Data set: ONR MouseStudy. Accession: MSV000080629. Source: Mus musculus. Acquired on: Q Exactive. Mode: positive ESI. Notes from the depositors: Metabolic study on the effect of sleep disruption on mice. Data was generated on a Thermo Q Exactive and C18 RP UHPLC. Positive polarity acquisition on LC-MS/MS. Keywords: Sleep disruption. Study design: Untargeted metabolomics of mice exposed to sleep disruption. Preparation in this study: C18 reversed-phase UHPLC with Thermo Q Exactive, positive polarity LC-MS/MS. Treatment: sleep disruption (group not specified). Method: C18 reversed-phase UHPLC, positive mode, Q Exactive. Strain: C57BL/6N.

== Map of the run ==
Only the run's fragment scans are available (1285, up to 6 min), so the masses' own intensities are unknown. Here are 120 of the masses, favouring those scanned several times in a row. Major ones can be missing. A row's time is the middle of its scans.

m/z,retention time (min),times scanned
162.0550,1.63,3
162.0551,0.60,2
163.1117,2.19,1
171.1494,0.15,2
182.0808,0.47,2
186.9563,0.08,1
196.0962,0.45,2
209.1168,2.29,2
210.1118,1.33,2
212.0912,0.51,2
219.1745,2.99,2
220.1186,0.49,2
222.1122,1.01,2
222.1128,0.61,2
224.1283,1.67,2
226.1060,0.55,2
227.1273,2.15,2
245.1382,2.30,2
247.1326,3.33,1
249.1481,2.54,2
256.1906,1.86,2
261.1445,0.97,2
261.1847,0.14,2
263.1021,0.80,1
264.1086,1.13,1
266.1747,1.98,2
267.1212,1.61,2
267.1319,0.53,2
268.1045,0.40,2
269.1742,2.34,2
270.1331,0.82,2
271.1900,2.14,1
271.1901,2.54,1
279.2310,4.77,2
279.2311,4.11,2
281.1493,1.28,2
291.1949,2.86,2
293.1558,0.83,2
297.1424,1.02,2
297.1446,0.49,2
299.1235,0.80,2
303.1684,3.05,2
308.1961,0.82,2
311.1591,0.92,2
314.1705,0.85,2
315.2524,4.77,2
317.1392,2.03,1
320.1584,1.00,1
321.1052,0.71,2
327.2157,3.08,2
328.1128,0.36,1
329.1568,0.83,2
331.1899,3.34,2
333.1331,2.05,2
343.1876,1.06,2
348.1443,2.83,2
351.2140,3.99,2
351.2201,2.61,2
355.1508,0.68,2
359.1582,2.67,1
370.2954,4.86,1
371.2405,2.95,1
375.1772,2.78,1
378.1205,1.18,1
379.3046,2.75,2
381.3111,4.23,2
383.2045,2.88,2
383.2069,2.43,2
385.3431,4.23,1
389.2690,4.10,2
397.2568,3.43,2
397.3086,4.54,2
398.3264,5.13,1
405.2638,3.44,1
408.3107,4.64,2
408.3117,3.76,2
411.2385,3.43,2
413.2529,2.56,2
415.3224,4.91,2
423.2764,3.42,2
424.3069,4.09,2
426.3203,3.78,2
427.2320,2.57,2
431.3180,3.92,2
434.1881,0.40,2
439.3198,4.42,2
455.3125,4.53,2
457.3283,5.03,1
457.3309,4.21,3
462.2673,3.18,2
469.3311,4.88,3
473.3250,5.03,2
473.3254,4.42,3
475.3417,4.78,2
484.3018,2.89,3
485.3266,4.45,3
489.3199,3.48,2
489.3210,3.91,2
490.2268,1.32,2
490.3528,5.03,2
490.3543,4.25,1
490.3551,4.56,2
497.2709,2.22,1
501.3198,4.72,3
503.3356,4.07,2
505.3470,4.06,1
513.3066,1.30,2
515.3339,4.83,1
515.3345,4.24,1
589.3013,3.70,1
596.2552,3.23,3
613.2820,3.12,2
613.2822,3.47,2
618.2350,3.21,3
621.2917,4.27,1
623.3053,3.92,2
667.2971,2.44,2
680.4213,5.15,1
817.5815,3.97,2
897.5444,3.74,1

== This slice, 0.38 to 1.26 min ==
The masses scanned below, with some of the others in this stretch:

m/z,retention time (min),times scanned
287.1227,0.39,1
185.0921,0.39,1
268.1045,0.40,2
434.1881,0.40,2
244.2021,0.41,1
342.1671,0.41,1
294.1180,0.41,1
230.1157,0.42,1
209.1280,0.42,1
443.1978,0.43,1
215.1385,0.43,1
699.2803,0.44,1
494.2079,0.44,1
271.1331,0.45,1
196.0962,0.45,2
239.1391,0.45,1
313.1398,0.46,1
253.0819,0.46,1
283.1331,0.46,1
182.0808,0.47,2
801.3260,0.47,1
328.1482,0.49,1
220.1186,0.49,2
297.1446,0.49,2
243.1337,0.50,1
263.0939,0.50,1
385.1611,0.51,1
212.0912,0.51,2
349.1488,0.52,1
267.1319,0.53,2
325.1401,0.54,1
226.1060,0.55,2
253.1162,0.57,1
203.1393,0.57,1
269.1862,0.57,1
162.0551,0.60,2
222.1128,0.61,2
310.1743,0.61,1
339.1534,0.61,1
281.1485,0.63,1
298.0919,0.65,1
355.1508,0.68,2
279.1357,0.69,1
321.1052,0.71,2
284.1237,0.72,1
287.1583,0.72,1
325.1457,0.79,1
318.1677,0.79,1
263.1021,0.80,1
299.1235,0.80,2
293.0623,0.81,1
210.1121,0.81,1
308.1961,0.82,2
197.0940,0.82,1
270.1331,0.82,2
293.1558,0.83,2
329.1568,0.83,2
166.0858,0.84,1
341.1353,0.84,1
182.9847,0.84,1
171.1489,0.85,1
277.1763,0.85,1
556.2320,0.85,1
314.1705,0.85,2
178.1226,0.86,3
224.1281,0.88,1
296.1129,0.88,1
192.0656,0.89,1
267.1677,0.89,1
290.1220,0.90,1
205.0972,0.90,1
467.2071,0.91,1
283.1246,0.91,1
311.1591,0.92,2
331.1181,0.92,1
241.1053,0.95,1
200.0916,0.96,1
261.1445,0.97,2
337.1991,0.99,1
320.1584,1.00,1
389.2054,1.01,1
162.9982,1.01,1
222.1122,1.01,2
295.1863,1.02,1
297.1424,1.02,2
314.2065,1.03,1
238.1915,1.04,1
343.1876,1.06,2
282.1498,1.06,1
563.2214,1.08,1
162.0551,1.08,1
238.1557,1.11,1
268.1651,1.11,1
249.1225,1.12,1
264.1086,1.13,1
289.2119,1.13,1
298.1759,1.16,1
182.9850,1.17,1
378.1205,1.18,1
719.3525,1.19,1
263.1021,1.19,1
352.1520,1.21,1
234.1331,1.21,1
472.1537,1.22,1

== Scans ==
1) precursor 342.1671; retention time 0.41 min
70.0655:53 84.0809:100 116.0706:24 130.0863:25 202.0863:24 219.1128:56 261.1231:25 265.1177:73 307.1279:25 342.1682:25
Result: Likely metal adduct ion. (p = 0.58)

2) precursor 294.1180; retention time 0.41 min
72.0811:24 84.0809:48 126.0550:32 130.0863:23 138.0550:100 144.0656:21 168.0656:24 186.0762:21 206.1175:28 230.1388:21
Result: Tentatively N-Acetylmuramic Acid, CC(=O)NC1C(O)OC(CO)C(O)C1OC(C)C(=O)O (C11H19NO8, [M+H]+). (p = 0.59). Class: Organooxygen compounds.
Possible structures for C11H19NO8 [M+H]+ (probability): N-Acetylmuramic Acid, CC(=O)NC1C(O)OC(CO)C(O)C1OC(C)C(=O)O: 0.66 | none of these: 0.34
Peak assignments: m/z 186.0762 C8H12NO4+ | m/z 168.0656 C8H10NO3+ | m/z 144.0656 C6H10NO3+ | m/z 138.0550 C7H8NO2+ | m/z 130.0863 C6H12NO2+ | m/z 126.0550 C6H8NO2+ | m/z 84.0809 C5H10N+ | m/z 72.0811 C4H10N+

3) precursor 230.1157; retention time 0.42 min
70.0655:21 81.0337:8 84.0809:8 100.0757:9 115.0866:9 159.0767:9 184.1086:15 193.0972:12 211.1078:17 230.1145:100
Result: Low-mass fragments fit 84.0809 C5H10N+, 70.0655 C4H8N+.

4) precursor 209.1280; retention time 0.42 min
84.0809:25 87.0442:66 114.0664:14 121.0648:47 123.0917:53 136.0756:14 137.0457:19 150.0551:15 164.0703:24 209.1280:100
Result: Best ion formula, uncertain: C11H17N2O2+. (p = 0.50).
Peak assignments: m/z 209.1280 precursor | m/z 164.0703 C9H10NO2+ (loss of C2H7N) | m/z 150.0551 C8H8NO2+ (loss of C3H9N) | m/z 136.0756 C8H10NO+ (loss of C3H7NO) | m/z 123.0917 C7H11N2+ (loss of C4H6O2) | m/z 121.0648 C8H9O+ (loss of C3H8N2O) | m/z 87.0442 C4H7O2+ | m/z 84.0809 C5H10N+

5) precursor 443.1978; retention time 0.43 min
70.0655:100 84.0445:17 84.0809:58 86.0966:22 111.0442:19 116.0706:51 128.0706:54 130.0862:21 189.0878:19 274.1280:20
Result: Low-mass fragments fit 116.0706 C5H10NO2+, 86.0966 C5H12N+, 84.0809 C5H10N+, 84.0445 C4H6NO+, 70.0655 C4H8N+.

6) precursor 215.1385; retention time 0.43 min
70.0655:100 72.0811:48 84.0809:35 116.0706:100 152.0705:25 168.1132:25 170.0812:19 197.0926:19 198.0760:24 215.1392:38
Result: Likely formula C10H18N2O3 ([M+H]+, ion C10H19N2O3+). (p = 0.80). Class: Carboxylic acids and derivatives. A better scan would help confirm this.
Possible structures for C10H18N2O3 [M+H]+ (probability): Valylproline, CC(C)C(N)C(=O)N1CCCC1C(=O)O: 0.13 | none of these: 0.87
Peak assignments: m/z 215.1392 precursor | m/z 170.0812 C8H12NO3+ (loss of C2H7N) | m/z 152.0705 C8H10NO2+ | m/z 116.0706 C5H10NO2+ (loss of C5H9NO) | m/z 84.0809 C5H10N+ | m/z 72.0811 C4H10N+ | m/z 70.0655 C4H8N+

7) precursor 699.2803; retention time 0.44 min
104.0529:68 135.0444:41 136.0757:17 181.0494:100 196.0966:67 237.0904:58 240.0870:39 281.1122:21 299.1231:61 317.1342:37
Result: Not annotated.

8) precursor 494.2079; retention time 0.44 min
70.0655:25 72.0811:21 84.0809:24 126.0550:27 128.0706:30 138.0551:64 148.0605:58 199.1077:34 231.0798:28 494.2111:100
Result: Low-mass fragments fit 84.0809 C5H10N+, 72.0811 C4H10N+, 70.0655 C4H8N+.

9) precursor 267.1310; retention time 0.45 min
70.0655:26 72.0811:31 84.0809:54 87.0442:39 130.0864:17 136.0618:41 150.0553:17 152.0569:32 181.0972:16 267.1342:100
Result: Best ion formula, uncertain: C13H19N2O4+. (p = 0.71).
Peak assignments: m/z 267.1342 precursor | m/z 181.0972 C9H13N2O2+ (loss of C4H6O2) | m/z 150.0553 C8H8NO2+ | m/z 130.0864 C6H12NO2+ | m/z 87.0442 C4H7O2+ | m/z 84.0809 C5H10N+ | m/z 72.0811 C4H10N+ | m/z 70.0655 C4H8N+

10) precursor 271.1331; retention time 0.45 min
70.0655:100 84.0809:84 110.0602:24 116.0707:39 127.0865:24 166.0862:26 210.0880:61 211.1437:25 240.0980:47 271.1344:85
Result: Low-mass fragments fit 84.0809 C5H10N+, 70.0655 C4H8N+.

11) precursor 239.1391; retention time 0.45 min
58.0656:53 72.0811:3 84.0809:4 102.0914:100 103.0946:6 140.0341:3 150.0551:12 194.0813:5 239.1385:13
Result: Likely formula C12H18N2O3 ([M+H]+, ion C12H19N2O3+). A better scan would help confirm this. (p = 0.81).
Possible structures for C12H18N2O3 [M+H]+ (probability): 1-(1,3-benzodioxol-5-ylamino)-3-(dimethylamino)propan-2-ol, CN(C)CC(O)CNc1ccc2c(c1)OCO2: 0.15 | none of these: 0.85
Peak assignments: m/z 239.1385 precursor | m/z 194.0813 C10H12NO3+ (loss of C2H7N) | m/z 150.0551 C8H8NO2+ (loss of C4H11NO) | m/z 102.0914 C5H12NO+ | m/z 84.0809 C5H10N+ | m/z 58.0656 C3H8N+

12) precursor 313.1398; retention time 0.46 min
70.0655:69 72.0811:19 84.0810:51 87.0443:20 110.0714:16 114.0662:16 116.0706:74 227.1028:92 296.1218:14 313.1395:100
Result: Low-mass fragments fit 116.0706 C5H10NO2+, 87.0443 C4H7O2+, 84.0810 C5H10N+, 72.0811 C4H10N+, 70.0655 C4H8N+. Tentative formulas, best first: C14H21N2O6+ 0.39.

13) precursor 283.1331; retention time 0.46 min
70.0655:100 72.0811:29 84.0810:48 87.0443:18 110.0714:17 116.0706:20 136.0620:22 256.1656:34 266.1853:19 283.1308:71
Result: Low-mass fragments fit 116.0706 C5H10NO2+, 87.0443 C4H7O2+, 84.0810 C5H10N+, 72.0811 C4H10N+, 70.0655 C4H8N+.

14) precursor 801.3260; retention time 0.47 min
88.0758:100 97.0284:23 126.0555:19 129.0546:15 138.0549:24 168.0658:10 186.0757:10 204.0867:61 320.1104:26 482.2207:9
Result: Low-mass fragments fit 126.0555 C6H8NO2+, 88.0758 C4H10NO+.

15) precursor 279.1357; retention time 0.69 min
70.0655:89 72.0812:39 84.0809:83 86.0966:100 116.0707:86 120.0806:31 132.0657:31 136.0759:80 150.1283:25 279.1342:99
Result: Low-mass fragments fit 150.1283 C10H16N+, 132.0657 C5H10NO3+, 120.0806 C8H10N+, 116.0707 C5H10NO2+, 86.0966 C5H12N+, 84.0809 C5H10N+, 72.0812 C4H10N+, 70.0655 C4H8N+. Tentative formulas, best first: C11H23N2O4S+ 0.19. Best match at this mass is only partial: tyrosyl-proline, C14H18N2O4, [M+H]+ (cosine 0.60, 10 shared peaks). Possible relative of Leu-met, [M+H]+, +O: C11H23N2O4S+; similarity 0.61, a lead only.

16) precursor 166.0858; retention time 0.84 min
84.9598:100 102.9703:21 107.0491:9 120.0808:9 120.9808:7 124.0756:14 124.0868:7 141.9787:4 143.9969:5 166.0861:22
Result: Ion formula C9H12NO2+; adduct and structure open. Much of the strong signal is not assigned to this ion.

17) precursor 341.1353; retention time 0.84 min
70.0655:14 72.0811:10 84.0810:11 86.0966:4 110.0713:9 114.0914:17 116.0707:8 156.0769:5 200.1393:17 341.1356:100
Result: Low-mass fragments fit 116.0707 C5H10NO2+, 86.0966 C5H12N+, 84.0810 C5H10N+, 72.0811 C4H10N+, 70.0655 C4H8N+.

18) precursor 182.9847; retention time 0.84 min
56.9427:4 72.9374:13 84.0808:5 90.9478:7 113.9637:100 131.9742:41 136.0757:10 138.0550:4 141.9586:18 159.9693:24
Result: Likely inorganic or metal-containing ion. (p = 0.80)

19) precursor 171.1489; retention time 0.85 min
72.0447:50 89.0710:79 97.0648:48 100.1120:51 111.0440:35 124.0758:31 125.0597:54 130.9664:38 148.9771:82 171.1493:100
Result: Likely formula C9H18N2O ([M+H]+, ion C9H19N2O+).

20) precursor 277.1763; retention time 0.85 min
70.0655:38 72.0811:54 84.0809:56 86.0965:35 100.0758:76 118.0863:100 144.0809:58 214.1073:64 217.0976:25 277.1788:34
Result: Likely formula C12H24N2O5 ([M+H]+, ion C12H25N2O5+). (p = 0.90). Class: Carboxylic acids and derivatives. A better scan would help confirm this.
Peak assignments: m/z 277.1788 precursor | m/z 214.1073 C10H16NO4+ | m/z 144.0809 C10H10N+ | m/z 118.0863 C5H12NO2+ | m/z 100.0758 C5H10NO+ | m/z 86.0965 C5H12N+ | m/z 84.0809 C5H10N+ | m/z 72.0811 C4H10N+ | m/z 70.0655 C4H8N+

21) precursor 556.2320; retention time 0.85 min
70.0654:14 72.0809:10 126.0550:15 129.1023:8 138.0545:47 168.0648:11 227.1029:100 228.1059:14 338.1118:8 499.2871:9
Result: Low-mass fragments fit 72.0809 C4H10N+, 70.0654 C4H8N+.

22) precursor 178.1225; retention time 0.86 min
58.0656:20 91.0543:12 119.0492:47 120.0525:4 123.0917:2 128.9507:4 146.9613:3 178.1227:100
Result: Ion formula C11H16NO+; adduct and structure open. A better scan would help confirm this. (p = 0.98).
Possible structures for C11H16NO [M]+ (probability): (2-formylphenyl)methyl-trimethylazanium, C[N+](C)(C)Cc1ccccc1C=O: 0.34 | (3-formylphenyl)methyl-trimethylazanium, C[N+](C)(C)Cc1cccc(C=O)c1: 0.17 | trimethyl(phenacyl)azanium, C[N+](C)(C)CC(=O)c1ccccc1: 0.07 | (4-formylphenyl)methyl-trimethylazanium, C[N+](C)(C)Cc1ccc(C=O)cc1: 0.05 | none of these: 0.37
Peak assignments: m/z 178.1227 precursor | m/z 119.0492 C8H7O+ (loss of C3H9N) | m/z 91.0543 C7H7+ (loss of C4H9NO) | m/z 58.0656 C3H8N+

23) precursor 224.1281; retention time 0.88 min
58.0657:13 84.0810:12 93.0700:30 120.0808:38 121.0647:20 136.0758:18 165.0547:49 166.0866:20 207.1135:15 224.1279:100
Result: Ion formula C12H18NO3+; adduct and structure open. A better scan would help confirm this. (p = 0.95).
Peak assignments: m/z 224.1279 precursor | m/z 166.0866 C9H12NO2+ (loss of C3H6O) | m/z 165.0547 C9H9O3+ (loss of C3H9N) | m/z 136.0758 C8H10NO+ (loss of C4H8O2) | m/z 121.0647 C8H9O+ | m/z 120.0808 C8H10N+ | m/z 93.0700 C7H9+ | m/z 84.0810 C5H10N+ | m/z 58.0657 C3H8N+

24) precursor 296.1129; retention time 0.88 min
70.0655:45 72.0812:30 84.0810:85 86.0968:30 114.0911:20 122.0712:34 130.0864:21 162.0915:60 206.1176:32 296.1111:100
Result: Best ion formula, uncertain: C14H18NO6+. The call may need more than this one scan. (p = 0.68).
Peak assignments: m/z 296.1111 precursor | m/z 206.1176 C12H16NO2+ (loss of C2H2O4) | m/z 162.0915 C10H12NO+ | m/z 130.0864 C6H12NO2+ | m/z 114.0911 C6H12NO+ | m/z 86.0968 C5H12N+ | m/z 84.0810 C5H10N+ | m/z 72.0812 C4H10N+ | m/z 70.0655 C4H8N+

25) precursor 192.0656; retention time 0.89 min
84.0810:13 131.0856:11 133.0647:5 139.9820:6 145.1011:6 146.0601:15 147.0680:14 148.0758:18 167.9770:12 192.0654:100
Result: Likely formula C10H9NO3 ([M+H]+, ion C10H10NO3+). (p = 0.84).
Possible structures for C10H9NO3 [M+H]+ (probability): 5-hydroxyindole-3-acetic acid, O=C(O)Cc1c[nH]c2ccc(O)cc12: 0.11 | none of these: 0.89
Peak assignments: m/z 192.0654 precursor | m/z 148.0758 C9H10NO+ (loss of CO2) | m/z 147.0680 C9H9NO+• | m/z 146.0601 C9H8NO+ (loss of CH2O2) | m/z 133.0647 C9H9O+ (loss of CHNO2)

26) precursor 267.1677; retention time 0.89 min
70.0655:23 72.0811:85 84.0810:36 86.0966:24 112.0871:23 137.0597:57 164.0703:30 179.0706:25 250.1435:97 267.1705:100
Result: Tentatively COc1cc(CCC(=O)NCCCCN)ccc1O (C14H22N2O3, [M+H]+). (p = 0.58). Class: Phenols.
Possible structures for C14H22N2O3 [M+H]+ (probability): COc1cc(CCC(=O)NCCCCN)ccc1O: 0.58 | COc1ccc(CCC(=O)NCCCCN)cc1O (in silico): 0.04 | none of these: 0.38
Peak assignments: m/z 267.1705 precursor | m/z 250.1435 C14H20NO3+ (loss of NH3) | m/z 179.0706 C10H11O3+ (loss of C4H12N2) | m/z 164.0703 C9H10NO2+ | m/z 137.0597 C8H9O2+ | m/z 86.0966 C5H12N+ | m/z 84.0810 C5H10N+ | m/z 72.0811 C4H10N+ | m/z 70.0655 C4H8N+

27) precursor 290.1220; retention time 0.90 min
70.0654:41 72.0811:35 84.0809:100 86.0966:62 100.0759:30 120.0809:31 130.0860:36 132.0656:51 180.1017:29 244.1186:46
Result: Best ion formula, uncertain: C12H20NO7+. A better scan would help confirm this. (p = 0.82).
Peak assignments: m/z 244.1186 C11H18NO5+ (loss of CH2O2) | m/z 180.1017 C10H14NO2+ | m/z 132.0656 C5H10NO3+ | m/z 130.0860 C6H12NO2+ | m/z 120.0809 C8H10N+ | m/z 100.0759 C5H10NO+ | m/z 86.0966 C5H12N+ | m/z 84.0809 C5H10N+ | m/z 72.0811 C4H10N+ | m/z 70.0654 C4H8N+

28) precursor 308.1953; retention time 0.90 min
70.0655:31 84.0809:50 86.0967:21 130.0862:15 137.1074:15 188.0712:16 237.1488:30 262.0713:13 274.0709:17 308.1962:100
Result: Best ion formula, uncertain: C16H26N3O3+. (p = 0.70).
Peak assignments: m/z 308.1962 precursor | m/z 237.1488 C14H21O3+ (loss of C2H5N3) | m/z 137.1074 C8H13N2+ | m/z 130.0862 C6H12NO2+ | m/z 86.0967 C5H12N+ | m/z 84.0809 C5H10N+ | m/z 70.0655 C4H8N+

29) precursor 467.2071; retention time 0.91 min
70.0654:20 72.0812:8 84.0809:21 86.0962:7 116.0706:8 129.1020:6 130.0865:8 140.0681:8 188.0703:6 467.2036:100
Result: Low-mass fragments fit 116.0706 C5H10NO2+, 86.0962 C5H12N+, 84.0809 C5H10N+, 72.0812 C4H10N+, 70.0654 C4H8N+.

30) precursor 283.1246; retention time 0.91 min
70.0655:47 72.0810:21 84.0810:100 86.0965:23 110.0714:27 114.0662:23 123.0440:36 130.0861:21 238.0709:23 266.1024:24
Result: Low-mass fragments fit 86.0965 C5H12N+, 84.0810 C5H10N+, 72.0810 C4H10N+, 70.0655 C4H8N+.

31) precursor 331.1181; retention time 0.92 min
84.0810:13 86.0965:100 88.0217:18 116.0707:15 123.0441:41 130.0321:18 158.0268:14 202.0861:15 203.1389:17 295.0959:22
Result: Mass differences fit 2 H2O to 295.0959. Low-mass fragments fit 116.0707 C5H10NO2+, 86.0965 C5H12N+, 84.0810 C5H10N+.

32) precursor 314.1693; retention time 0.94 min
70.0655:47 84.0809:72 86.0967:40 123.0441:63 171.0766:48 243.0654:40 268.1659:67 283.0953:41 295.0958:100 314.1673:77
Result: Low-mass fragments fit 86.0967 C5H12N+, 84.0809 C5H10N+, 70.0655 C4H8N+.

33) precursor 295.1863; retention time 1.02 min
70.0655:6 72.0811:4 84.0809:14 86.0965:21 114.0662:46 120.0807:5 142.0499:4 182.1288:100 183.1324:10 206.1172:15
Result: Low-mass fragments fit 86.0965 C5H12N+, 84.0809 C5H10N+, 70.0655 C4H8N+.

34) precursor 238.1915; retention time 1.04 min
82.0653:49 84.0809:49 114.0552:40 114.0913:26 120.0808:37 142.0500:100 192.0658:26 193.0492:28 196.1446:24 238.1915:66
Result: Mass differences fit C3H6 to 196.1446. Low-mass fragments fit 120.0808 C8H10N+, 84.0809 C5H10N+, 82.0653 C5H8N+.

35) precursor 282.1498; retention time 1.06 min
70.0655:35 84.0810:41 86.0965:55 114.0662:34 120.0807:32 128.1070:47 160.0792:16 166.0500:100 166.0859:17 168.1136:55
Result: Low-mass fragments fit 120.0807 C8H10N+, 86.0965 C5H12N+, 84.0810 C5H10N+, 70.0655 C4H8N+.

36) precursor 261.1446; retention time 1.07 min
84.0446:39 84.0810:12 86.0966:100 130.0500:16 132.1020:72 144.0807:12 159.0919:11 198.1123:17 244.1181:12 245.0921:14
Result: C11H20N2O5, [M+H]+: gamma-Glutamylleucine or an isomer (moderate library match). CC(C)CC(NC(=O)CCC(N)C(=O)O)C(=O)O. (Organic acids and derivatives > Carboxylic acids and derivatives).
Peak assignments: m/z 244.1181 C11H18NO5+ (loss of NH3) | m/z 198.1123 C10H16NO3+ (loss of CH5NO2) | m/z 132.1020 C6H14NO2+ | m/z 130.0500 C5H8NO3+ | m/z 86.0966 C5H12N+ | m/z 84.0446 C4H6NO+

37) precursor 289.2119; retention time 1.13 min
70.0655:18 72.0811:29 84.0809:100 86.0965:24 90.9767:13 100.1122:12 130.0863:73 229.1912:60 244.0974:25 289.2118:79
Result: Likely formula C14H28N2O4 ([M+H]+, ion C14H29N2O4+). (p = 0.92). Class: Carboxylic acids and derivatives.
Peak assignments: m/z 289.2118 precursor | m/z 229.1912 C12H25N2O2+ (loss of C2H4O2) | m/z 130.0863 C6H12NO2+ | m/z 100.1122 C6H14N+ | m/z 86.0965 C5H12N+ | m/z 84.0809 C5H10N+ | m/z 72.0811 C4H10N+ | m/z 70.0655 C4H8N+

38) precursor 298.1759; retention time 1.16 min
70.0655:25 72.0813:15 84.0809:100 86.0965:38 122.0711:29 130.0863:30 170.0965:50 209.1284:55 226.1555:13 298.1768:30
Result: Ion formula C14H24N3O4+; adduct and structure open. (p = 0.99).
Peak assignments: m/z 298.1768 precursor | m/z 226.1555 C11H20N3O2+ (loss of C3H4O2) | m/z 209.1284 C11H17N2O2+ (loss of C3H7NO2) | m/z 170.0965 C12H12N+ | m/z 130.0863 C6H12NO2+ | m/z 122.0711 C6H8N3+ | m/z 86.0965 C5H12N+ | m/z 84.0809 C5H10N+ | m/z 72.0813 C4H10N+ | m/z 70.0655 C4H8N+

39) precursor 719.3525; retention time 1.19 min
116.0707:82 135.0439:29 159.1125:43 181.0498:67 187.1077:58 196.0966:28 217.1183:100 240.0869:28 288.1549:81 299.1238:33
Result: Low-mass fragments fit 116.0707 C5H10NO2+.

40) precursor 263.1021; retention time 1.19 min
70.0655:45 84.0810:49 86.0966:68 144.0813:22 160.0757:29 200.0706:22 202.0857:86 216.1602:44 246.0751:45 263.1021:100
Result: Likely formula C13H14N2O4 ([M+H]+, ion C13H15N2O4+). (p = 0.93).
Peak assignments: m/z 263.1021 precursor | m/z 246.0751 C13H12NO4+ (loss of NH3) | m/z 202.0857 C12H12NO2+ (loss of CH3NO2) | m/z 200.0706 C12H10NO2+ (loss of CH5NO2) | m/z 160.0757 C10H10NO+ | m/z 144.0813 C10H10N+ | m/z 84.0810 C5H10N+ | m/z 70.0655 C4H8N+

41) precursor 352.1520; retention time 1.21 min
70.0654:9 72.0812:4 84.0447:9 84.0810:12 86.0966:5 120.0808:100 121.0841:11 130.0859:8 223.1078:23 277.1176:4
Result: Likely formula C16H21N3O6 ([M+H]+, ion C16H22N3O6+). (p = 0.98). Class: Carboxylic acids and derivatives.
Possible structures for C16H21N3O6 [M+H]+ (probability): NC(CCC(=O)NC(Cc1ccccc1)C(=O)NCC(=O)O)C(=O)O (in silico): 0.20 | Glu-Phe-Gly, NC(CCC(=O)O)C(=O)NC(Cc1ccccc1)C(=O)NCC(=O)O: 0.04 | Gly-Phe-Glu, NCC(=O)NC(Cc1ccccc1)C(=O)NC(CCC(=O)O)C(=O)O: 0.03 | none of these: 0.73
Peak assignments: m/z 223.1078 C11H15N2O3+ | m/z 130.0859 C6H12NO2+ | m/z 120.0808 C8H10N+ | m/z 86.0966 C5H12N+ | m/z 84.0810 C5H10N+ | m/z 84.0447 C4H6NO+ | m/z 72.0812 C4H10N+ | m/z 70.0654 C4H8N+

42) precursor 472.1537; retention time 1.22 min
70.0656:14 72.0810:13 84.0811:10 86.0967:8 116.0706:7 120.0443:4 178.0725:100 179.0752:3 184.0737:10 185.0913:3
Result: Tentatively 10-Formyldihydrofolate, Nc1nc2c(c(=O)[nH]1)N=C(CN(C=O)c1ccc(C(=O)NC(CCC(=O)O)C(=O)O)cc1)CN2 (C20H21N7O7, [M+H]+). (p = 0.67). Class: Carboxylic acids and derivatives.
Possible structures for C20H21N7O7 [M+H]+ (probability): 10-Formyldihydrofolate, Nc1nc2c(c(=O)[nH]1)N=C(CN(C=O)c1ccc(C(=O)NC(CCC(=O)O)C(=O)O)cc1)CN2: 0.67 | Nc1nc2c(c(=O)[nH]1)N=C(CNc1ccc(C(=O)NC(CCC(=O)OC=O)C(=O)O)cc1)CN2: 0.07 | Nc1nc2c(c(=O)[nH]1)N(C=O)C(CNc1ccc(C(=O)NC(CCC(=O)O)C(=O)O)cc1)C=N2: 0.05 | Nc1nc2c(c(=O)[nH]1)N=C(CNc1ccc(C(=O)N(C=O)C(CCC(=O)O)C(=O)O)cc1)CN2: 0.04 | none of these: 0.17
Peak assignments: m/z 178.0725 C7H8N5O+ | m/z 116.0706 C5H10NO2+ | m/z 86.0967 C5H12N+ | m/z 84.0811 C5H10N+ | m/z 72.0810 C4H10N+ | m/z 70.0656 C4H8N+

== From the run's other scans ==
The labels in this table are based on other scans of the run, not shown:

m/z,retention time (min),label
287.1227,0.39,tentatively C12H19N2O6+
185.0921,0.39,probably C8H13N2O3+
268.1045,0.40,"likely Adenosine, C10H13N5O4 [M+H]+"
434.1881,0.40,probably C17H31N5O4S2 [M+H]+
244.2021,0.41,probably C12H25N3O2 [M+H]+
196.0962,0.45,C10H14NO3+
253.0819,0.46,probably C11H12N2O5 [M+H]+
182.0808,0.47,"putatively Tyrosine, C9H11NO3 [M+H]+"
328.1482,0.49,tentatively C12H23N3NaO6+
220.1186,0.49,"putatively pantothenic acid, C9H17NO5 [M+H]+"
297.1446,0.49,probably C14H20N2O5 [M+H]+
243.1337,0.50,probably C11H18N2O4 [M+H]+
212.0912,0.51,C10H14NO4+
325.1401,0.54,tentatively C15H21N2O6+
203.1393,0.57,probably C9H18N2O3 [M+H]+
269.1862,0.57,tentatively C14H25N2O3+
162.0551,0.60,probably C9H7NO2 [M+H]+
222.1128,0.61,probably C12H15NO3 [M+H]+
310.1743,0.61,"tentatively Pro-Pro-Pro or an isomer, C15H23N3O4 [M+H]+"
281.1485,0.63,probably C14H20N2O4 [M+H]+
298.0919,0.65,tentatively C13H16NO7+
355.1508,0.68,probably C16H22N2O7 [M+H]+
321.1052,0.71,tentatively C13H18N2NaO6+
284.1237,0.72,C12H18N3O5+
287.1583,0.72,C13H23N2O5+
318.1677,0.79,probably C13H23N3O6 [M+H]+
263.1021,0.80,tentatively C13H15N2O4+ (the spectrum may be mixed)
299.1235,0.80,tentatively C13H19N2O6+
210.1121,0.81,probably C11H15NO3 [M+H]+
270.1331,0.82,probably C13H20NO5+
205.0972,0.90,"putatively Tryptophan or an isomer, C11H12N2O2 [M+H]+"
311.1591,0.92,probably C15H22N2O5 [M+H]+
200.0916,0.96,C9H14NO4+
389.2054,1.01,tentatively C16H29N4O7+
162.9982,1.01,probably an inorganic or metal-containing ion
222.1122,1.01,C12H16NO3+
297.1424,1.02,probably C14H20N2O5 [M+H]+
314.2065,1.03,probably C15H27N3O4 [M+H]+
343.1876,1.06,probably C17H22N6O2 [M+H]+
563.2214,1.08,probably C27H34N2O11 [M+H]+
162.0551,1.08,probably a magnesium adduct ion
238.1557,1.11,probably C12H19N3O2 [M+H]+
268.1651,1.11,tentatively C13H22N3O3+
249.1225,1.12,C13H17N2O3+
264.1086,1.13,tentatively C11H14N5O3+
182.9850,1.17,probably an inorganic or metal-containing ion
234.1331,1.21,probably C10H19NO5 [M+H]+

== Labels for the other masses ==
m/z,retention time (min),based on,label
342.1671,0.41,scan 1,probably a metal adduct ion
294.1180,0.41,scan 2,"tentatively N-Acetylmuramic Acid, C11H19NO8 [M+H]+"
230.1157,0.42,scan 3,unknown
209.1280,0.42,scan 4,tentatively C11H17N2O2+
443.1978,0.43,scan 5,unknown
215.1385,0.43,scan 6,probably C10H18N2O3 [M+H]+
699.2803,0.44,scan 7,unknown
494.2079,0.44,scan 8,unknown
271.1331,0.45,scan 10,unknown
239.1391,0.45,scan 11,probably C12H18N2O3 [M+H]+
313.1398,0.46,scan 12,unknown
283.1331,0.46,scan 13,unknown
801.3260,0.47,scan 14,unknown
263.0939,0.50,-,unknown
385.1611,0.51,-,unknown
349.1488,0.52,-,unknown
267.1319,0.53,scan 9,tentatively C13H19N2O4+
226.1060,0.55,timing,probably [M+H-NH3]+ of the molecule that gives 243.1337 (C11H18N2O4)
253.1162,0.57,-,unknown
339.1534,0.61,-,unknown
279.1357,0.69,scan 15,unknown
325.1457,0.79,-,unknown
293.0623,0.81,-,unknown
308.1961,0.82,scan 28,tentatively C16H26N3O3+
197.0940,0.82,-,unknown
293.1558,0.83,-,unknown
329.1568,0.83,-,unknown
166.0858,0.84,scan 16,probably C9H12NO2+ (the spectrum may be mixed)
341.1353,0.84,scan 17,unknown
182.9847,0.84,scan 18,probably an inorganic or metal-containing ion
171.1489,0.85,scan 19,probably C9H18N2O [M+H]+
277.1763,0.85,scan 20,probably C12H24N2O5 [M+H]+
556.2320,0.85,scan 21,unknown
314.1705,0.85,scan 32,unknown
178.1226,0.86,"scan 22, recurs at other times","probably C11H16NO+ (perhaps background, or a peak's tail)"
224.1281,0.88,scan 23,probably C12H18NO3+
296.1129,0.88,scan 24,tentatively C14H18NO6+
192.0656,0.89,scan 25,probably C10H9NO3 [M+H]+
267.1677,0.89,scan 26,"tentatively COc1cc(CCC(=O)NCCCCN)ccc1O, C14H22N2O3 [M+H]+"
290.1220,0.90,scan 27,tentatively C12H20NO7+
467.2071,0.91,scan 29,unknown
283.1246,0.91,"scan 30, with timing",probably [M+Na]+ of the molecule that gives 261.1445 (tentatively gamma-Glutamylleucine or an isomer)
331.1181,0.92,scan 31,unknown
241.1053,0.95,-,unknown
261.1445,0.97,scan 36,"tentatively gamma-Glutamylleucine or an isomer, C11H20N2O5 [M+H]+"
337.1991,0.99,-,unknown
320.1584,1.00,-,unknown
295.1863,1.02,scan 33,unknown
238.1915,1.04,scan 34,unknown
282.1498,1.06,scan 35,unknown
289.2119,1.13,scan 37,probably C14H28N2O4 [M+H]+
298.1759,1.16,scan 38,C14H24N3O4+
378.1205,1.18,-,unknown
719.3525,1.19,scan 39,unknown
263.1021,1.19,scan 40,probably C13H14N2O4 [M+H]+
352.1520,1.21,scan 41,probably C16H21N3O6 [M+H]+
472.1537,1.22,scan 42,"tentatively 10-Formyldihydrofolate, C20H21N7O7 [M+H]+"

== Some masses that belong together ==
- At 0.50 min, 2 masses probably come from one molecule, C11H18N2O4: 243.1337 [M+H]+ and 226.1060 [M+H-NH3]+.
- At 0.97 min, 2 masses probably come from one molecule, tentatively gamma-Glutamylleucine or an isomer (C11H20N2O5): 261.1445 [M+H]+ and 283.1246 [M+Na]+.